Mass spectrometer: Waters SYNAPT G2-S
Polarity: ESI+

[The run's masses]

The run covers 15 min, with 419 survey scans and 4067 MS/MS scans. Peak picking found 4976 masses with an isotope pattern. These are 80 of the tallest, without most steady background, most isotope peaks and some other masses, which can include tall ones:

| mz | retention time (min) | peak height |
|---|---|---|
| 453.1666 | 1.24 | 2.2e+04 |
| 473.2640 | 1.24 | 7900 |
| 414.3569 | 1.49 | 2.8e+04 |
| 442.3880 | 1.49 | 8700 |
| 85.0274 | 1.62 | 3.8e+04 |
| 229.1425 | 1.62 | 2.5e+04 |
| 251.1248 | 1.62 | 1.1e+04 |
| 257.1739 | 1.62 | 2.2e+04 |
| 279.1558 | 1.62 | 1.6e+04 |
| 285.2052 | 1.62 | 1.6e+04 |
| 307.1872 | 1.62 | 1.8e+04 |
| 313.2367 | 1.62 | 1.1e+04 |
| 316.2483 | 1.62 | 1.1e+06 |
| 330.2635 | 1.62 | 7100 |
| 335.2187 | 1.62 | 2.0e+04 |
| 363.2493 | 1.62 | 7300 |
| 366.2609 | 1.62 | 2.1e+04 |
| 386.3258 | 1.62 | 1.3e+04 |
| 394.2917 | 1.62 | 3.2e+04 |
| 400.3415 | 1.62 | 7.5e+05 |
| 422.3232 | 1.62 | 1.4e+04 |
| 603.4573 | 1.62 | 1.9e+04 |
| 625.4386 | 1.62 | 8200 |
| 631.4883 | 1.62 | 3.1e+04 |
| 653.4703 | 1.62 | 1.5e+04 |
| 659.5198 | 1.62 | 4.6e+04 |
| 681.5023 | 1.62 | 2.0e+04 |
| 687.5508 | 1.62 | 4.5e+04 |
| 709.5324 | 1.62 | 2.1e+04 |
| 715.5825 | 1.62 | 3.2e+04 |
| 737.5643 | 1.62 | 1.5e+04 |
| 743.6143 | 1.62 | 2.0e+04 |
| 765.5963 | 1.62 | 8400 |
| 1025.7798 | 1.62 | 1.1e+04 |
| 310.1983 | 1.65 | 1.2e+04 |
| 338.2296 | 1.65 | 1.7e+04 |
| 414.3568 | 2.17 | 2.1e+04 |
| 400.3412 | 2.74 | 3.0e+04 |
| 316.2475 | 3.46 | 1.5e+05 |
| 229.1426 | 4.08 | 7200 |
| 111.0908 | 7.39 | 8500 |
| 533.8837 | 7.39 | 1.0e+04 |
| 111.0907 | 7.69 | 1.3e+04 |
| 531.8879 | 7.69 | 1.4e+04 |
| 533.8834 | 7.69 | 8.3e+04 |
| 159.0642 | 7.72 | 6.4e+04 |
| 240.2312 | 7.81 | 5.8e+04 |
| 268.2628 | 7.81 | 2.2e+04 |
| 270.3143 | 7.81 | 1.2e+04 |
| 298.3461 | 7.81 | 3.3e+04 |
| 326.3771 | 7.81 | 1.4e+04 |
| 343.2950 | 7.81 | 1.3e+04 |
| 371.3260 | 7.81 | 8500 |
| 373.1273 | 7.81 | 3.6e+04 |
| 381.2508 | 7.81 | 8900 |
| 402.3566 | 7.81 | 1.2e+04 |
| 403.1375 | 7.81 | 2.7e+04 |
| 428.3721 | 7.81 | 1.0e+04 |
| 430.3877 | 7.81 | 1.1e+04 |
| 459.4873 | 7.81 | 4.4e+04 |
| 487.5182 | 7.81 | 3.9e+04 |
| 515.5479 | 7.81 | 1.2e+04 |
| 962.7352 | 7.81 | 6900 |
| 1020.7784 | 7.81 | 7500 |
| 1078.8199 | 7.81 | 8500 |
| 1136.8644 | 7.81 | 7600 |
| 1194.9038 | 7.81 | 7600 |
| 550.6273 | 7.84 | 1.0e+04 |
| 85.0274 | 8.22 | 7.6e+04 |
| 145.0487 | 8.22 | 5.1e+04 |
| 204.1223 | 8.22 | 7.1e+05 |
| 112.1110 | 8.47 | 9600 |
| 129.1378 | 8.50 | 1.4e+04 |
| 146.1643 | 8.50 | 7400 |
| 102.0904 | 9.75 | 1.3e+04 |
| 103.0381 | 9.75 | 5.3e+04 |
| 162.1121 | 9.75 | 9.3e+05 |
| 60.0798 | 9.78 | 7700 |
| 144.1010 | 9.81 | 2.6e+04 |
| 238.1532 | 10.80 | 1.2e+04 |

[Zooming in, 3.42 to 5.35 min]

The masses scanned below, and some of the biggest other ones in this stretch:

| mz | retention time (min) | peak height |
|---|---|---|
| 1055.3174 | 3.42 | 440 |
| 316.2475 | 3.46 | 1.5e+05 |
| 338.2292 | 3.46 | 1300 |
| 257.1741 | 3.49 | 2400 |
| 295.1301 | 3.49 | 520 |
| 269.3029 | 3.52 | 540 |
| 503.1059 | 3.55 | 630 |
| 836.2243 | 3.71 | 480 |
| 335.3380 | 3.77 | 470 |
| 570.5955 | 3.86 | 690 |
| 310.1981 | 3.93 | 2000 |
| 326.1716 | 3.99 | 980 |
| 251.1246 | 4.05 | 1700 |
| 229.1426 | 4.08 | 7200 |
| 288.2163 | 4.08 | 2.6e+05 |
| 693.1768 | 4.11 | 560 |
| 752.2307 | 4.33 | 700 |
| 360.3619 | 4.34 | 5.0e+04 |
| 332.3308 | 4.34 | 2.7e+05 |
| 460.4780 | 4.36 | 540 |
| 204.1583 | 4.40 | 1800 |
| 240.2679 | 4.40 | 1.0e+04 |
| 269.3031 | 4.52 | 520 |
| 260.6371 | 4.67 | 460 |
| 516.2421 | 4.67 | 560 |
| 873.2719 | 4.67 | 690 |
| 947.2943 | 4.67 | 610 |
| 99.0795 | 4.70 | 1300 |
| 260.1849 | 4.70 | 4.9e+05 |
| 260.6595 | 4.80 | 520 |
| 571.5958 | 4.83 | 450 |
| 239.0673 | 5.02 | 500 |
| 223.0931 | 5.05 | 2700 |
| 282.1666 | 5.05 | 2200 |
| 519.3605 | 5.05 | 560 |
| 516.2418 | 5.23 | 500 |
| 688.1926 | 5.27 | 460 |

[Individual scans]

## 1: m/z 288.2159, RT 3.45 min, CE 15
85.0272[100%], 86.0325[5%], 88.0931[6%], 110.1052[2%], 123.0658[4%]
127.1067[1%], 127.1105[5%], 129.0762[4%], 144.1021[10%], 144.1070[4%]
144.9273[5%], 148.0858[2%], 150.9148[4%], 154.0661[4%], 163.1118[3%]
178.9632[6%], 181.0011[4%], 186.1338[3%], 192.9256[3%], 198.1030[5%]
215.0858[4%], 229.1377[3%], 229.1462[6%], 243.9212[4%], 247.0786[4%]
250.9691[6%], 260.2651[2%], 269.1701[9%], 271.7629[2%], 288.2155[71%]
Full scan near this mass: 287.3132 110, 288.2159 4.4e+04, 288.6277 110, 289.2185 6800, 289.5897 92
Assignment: The ion is C15H30NO4+. Likely class: Fatty Acyls.
Peak formulas, by exact mass: 288.2155 C15H30NO4+ precursor; 144.1021 C7H14NO2+; 127.1105 C8H15O+; 85.0272 C4H5O2+

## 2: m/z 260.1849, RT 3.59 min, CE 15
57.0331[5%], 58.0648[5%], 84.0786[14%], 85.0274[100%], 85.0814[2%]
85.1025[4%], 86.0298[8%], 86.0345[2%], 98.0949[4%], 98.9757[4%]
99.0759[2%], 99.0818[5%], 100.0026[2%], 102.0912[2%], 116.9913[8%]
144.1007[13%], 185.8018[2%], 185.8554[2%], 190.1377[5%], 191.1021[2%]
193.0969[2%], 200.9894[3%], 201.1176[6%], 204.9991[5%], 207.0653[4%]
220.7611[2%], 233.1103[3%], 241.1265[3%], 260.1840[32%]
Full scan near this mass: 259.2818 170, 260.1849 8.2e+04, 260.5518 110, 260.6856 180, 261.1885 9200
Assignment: The ion is C13H26NO4+. Likely class: Fatty Acyls.
Peak formulas, by exact mass: 260.1840 C13H26NO4+ precursor; 144.1007 C7H14NO2+; 99.0818 C6H11O+; 85.0274 C4H5O2+; 84.0786 C5H10N+; 58.0648 C3H8N+; 57.0331 C3H5O+

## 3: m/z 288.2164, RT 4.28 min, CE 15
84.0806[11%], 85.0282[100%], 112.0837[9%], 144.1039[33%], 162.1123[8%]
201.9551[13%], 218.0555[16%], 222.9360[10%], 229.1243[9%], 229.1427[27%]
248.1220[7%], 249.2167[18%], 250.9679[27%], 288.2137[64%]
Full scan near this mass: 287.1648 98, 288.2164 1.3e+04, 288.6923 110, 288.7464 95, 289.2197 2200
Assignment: The ion is C15H30NO4+. Likely class: Fatty Acyls.
Peak formulas, by exact mass: 288.2137 C15H30NO4+ precursor; 229.1427 C12H21O4+; 162.1123 C7H16NO3+; 85.0282 C4H5O2+; 84.0806 C5H10N+

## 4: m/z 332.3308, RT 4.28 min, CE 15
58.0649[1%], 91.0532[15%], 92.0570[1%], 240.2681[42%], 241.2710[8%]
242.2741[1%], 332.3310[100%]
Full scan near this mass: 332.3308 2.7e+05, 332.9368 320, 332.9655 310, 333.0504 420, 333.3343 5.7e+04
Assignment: Benzyl-dimethyl-tetradecylammonium, CCCCCCCCCCCCCC[N+](C)(C)Cc1ccccc1 or a close isomer (C23H42N, [M]+).
Chance of each structure for C23H42N [M]+: Benzyl-dimethyl-tetradecylammonium, CCCCCCCCCCCCCC[N+](C)(C)Cc1ccccc1: 0.48; none of these: 0.52
Peak formulas, by exact mass: 332.3310 C23H42N+ precursor; 240.2681 C16H34N+; 91.0532 C7H7+

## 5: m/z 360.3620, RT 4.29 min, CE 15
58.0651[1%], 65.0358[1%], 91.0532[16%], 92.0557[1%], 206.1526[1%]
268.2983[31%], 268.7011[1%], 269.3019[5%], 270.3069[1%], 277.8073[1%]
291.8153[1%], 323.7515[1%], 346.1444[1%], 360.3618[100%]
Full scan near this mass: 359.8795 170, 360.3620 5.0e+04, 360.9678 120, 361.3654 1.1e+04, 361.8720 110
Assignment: Cetalkonium, CCCCCCCCCCCCCCCC[N+](C)(C)Cc1ccccc1 or a close isomer (C25H46N, [M]+). Likely class: Benzene and substituted derivatives.
Chance of each structure for C25H46N [M]+: Cetalkonium, CCCCCCCCCCCCCCCC[N+](C)(C)Cc1ccccc1: 0.48; none of these: 0.52
Peak formulas, by exact mass: 360.3618 C25H46N+ precursor; 268.2983 C18H38N+; 91.0532 C7H7+

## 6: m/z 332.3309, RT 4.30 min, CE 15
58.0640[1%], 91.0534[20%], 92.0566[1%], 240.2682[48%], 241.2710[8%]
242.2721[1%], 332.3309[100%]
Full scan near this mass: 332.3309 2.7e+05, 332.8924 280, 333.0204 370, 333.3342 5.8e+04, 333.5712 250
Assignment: Benzyl-dimethyl-tetradecylammonium, CCCCCCCCCCCCCC[N+](C)(C)Cc1ccccc1 or a close isomer (C23H42N, [M]+).
Chance of each structure for C23H42N [M]+: Benzyl-dimethyl-tetradecylammonium, CCCCCCCCCCCCCC[N+](C)(C)Cc1ccccc1: 0.48; none of these: 0.52
Peak formulas, by exact mass: 332.3309 C23H42N+ precursor; 240.2682 C16H34N+; 91.0534 C7H7+

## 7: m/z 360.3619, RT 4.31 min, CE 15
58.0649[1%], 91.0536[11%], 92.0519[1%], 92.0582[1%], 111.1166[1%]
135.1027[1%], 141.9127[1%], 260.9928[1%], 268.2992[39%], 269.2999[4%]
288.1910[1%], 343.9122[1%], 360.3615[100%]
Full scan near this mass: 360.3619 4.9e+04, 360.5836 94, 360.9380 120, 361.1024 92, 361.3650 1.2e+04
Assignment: Cetalkonium, CCCCCCCCCCCCCCCC[N+](C)(C)Cc1ccccc1 or a close isomer (C25H46N, [M]+).
Chance of each structure for C25H46N [M]+: Cetalkonium, CCCCCCCCCCCCCCCC[N+](C)(C)Cc1ccccc1: 0.48; none of these: 0.52
Peak formulas, by exact mass: 360.3615 C25H46N+ precursor; 268.2992 C18H38N+; 91.0536 C7H7+

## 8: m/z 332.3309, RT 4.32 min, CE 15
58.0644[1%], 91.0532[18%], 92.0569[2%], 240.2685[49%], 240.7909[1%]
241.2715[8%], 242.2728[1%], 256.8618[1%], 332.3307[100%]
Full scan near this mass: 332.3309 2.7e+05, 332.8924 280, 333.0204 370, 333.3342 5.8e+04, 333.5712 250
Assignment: Benzyl-dimethyl-tetradecylammonium, CCCCCCCCCCCCCC[N+](C)(C)Cc1ccccc1 or a close isomer (C23H42N, [M]+). Likely class: Benzene and substituted derivatives.
Chance of each structure for C23H42N [M]+: Benzyl-dimethyl-tetradecylammonium, CCCCCCCCCCCCCC[N+](C)(C)Cc1ccccc1: 0.48; none of these: 0.52
Peak formulas, by exact mass: 332.3307 C23H42N+ precursor; 240.2685 C16H34N+; 91.0532 C7H7+

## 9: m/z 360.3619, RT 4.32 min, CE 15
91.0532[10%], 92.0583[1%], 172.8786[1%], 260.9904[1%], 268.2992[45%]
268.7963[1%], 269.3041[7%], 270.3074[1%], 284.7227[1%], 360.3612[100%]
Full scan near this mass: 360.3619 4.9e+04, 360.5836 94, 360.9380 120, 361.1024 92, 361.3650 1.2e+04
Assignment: The ion is C25H46N+.
Peak formulas, by exact mass: 360.3612 C25H46N+ precursor; 268.2992 C18H38N+; 91.0532 C7H7+

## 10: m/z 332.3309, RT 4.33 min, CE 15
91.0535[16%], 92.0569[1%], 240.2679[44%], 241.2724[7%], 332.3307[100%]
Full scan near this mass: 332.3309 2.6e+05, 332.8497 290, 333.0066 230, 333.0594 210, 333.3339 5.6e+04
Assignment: Benzyl-dimethyl-tetradecylammonium, CCCCCCCCCCCCCC[N+](C)(C)Cc1ccccc1 or a close isomer (C23H42N, [M]+).
Chance of each structure for C23H42N [M]+: Benzyl-dimethyl-tetradecylammonium, CCCCCCCCCCCCCC[N+](C)(C)Cc1ccccc1: 0.48; none of these: 0.52
Peak formulas, by exact mass: 332.3307 C23H42N+ precursor; 240.2679 C16H34N+; 91.0535 C7H7+

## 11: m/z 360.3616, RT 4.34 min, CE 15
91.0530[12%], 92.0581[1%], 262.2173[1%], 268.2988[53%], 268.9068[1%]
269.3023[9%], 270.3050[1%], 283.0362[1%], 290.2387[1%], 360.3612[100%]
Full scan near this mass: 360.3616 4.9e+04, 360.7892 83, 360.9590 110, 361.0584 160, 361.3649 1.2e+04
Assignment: Cetalkonium, CCCCCCCCCCCCCCCC[N+](C)(C)Cc1ccccc1 or a close isomer (C25H46N, [M]+). Likely class: Benzene and substituted derivatives.
Chance of each structure for C25H46N [M]+: Cetalkonium, CCCCCCCCCCCCCCCC[N+](C)(C)Cc1ccccc1: 0.48; none of these: 0.52
Peak formulas, by exact mass: 360.3612 C25H46N+ precursor; 268.2988 C18H38N+; 91.0530 C7H7+

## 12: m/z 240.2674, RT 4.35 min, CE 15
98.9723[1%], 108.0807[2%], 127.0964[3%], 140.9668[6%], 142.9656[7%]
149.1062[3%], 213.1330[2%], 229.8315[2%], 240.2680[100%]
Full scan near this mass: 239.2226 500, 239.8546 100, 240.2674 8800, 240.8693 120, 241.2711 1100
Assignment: The ion is C16H34N+. Possibly formed in the source.

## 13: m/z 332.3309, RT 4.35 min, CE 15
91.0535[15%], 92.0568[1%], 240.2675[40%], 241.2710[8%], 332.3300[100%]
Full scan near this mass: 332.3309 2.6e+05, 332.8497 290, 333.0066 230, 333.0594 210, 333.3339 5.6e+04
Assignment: Benzyl-dimethyl-tetradecylammonium, CCCCCCCCCCCCCC[N+](C)(C)Cc1ccccc1 or a close isomer (C23H42N, [M]+). Likely class: Benzene and substituted derivatives.
Chance of each structure for C23H42N [M]+: Benzyl-dimethyl-tetradecylammonium, CCCCCCCCCCCCCC[N+](C)(C)Cc1ccccc1: 0.48; none of these: 0.52
Peak formulas, by exact mass: 332.3300 C23H42N+ precursor; 240.2675 C16H34N+; 91.0535 C7H7+

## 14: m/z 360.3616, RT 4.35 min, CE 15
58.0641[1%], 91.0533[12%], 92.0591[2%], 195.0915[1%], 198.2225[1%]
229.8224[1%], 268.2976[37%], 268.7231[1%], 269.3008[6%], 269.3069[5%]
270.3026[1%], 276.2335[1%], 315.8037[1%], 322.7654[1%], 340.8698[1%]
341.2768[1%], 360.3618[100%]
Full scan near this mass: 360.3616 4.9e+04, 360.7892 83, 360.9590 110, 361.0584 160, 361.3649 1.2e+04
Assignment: Cetalkonium, CCCCCCCCCCCCCCCC[N+](C)(C)Cc1ccccc1 or a close isomer (C25H46N, [M]+).
Chance of each structure for C25H46N [M]+: Cetalkonium, CCCCCCCCCCCCCCCC[N+](C)(C)Cc1ccccc1: 0.48; none of these: 0.52
Peak formulas, by exact mass: 360.3618 C25H46N+ precursor; 268.2976 C18H38N+; 91.0533 C7H7+

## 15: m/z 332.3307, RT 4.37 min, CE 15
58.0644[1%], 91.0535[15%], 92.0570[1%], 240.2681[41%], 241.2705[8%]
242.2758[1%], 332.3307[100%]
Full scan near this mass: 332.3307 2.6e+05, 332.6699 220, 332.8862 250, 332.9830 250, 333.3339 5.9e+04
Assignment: Benzyl-dimethyl-tetradecylammonium, CCCCCCCCCCCCCC[N+](C)(C)Cc1ccccc1 or a close isomer (C23H42N, [M]+).
Chance of each structure for C23H42N [M]+: Benzyl-dimethyl-tetradecylammonium, CCCCCCCCCCCCCC[N+](C)(C)Cc1ccccc1: 0.48; none of these: 0.52
Peak formulas, by exact mass: 332.3307 C23H42N+ precursor; 240.2681 C16H34N+; 91.0535 C7H7+

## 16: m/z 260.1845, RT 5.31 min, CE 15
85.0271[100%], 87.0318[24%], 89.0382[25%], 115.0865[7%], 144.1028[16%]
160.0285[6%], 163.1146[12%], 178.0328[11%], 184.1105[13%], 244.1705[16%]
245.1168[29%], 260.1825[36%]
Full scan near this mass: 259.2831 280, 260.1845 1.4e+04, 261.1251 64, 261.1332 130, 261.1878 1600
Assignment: Tentative composition C13H26NO4+.
Peak formulas, by exact mass: 260.1825 C13H26NO4+ precursor; 144.1028 C7H14NO2+; 89.0382 C7H5+; 85.0271 C4H5O2+

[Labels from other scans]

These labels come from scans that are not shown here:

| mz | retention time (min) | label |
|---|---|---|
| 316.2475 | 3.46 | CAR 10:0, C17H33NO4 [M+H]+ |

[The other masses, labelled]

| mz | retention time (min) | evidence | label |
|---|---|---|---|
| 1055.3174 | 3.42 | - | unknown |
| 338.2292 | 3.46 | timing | probably [M+Na]+ of the molecule that gives 316.2475 (CAR 10:0) |
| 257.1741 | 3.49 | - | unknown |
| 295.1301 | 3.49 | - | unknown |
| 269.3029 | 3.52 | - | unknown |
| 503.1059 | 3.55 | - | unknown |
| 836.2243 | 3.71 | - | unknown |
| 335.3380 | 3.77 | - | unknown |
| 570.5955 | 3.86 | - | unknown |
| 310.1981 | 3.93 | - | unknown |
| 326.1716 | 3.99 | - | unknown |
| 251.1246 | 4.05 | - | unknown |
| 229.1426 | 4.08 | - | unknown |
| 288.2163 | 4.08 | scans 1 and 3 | C15H30NO4+ |
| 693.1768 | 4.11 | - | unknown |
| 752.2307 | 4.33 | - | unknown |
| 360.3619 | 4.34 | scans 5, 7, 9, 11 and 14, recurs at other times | Cetalkonium or an isomer, C25H46N [M]+, usually a lab contaminant (perhaps background, or a peak's tail) |
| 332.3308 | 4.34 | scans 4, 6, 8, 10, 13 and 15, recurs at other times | Benzyl-dimethyl-tetradecylammonium or an isomer, C23H42N [M]+, usually a lab contaminant (perhaps background, or a peak's tail) |
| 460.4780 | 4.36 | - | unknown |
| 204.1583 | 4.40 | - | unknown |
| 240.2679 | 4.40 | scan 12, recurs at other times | probably C16H34N+ (perhaps background, or a peak's tail) |
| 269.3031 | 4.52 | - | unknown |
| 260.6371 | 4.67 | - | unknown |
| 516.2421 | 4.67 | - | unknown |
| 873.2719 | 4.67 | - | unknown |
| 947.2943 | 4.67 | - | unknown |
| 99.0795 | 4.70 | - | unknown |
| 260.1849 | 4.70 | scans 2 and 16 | C13H26NO4+ |
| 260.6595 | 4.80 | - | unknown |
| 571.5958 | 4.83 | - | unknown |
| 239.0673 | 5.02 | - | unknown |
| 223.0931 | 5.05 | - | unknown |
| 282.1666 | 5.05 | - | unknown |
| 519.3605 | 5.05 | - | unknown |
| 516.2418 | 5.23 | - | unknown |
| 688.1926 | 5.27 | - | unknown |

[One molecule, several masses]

- At 3.46 min, 2 masses probably come from one molecule, CAR 10:0 (C17H33NO4): 316.2475 [M+H]+ and 338.2292 [M+Na]+.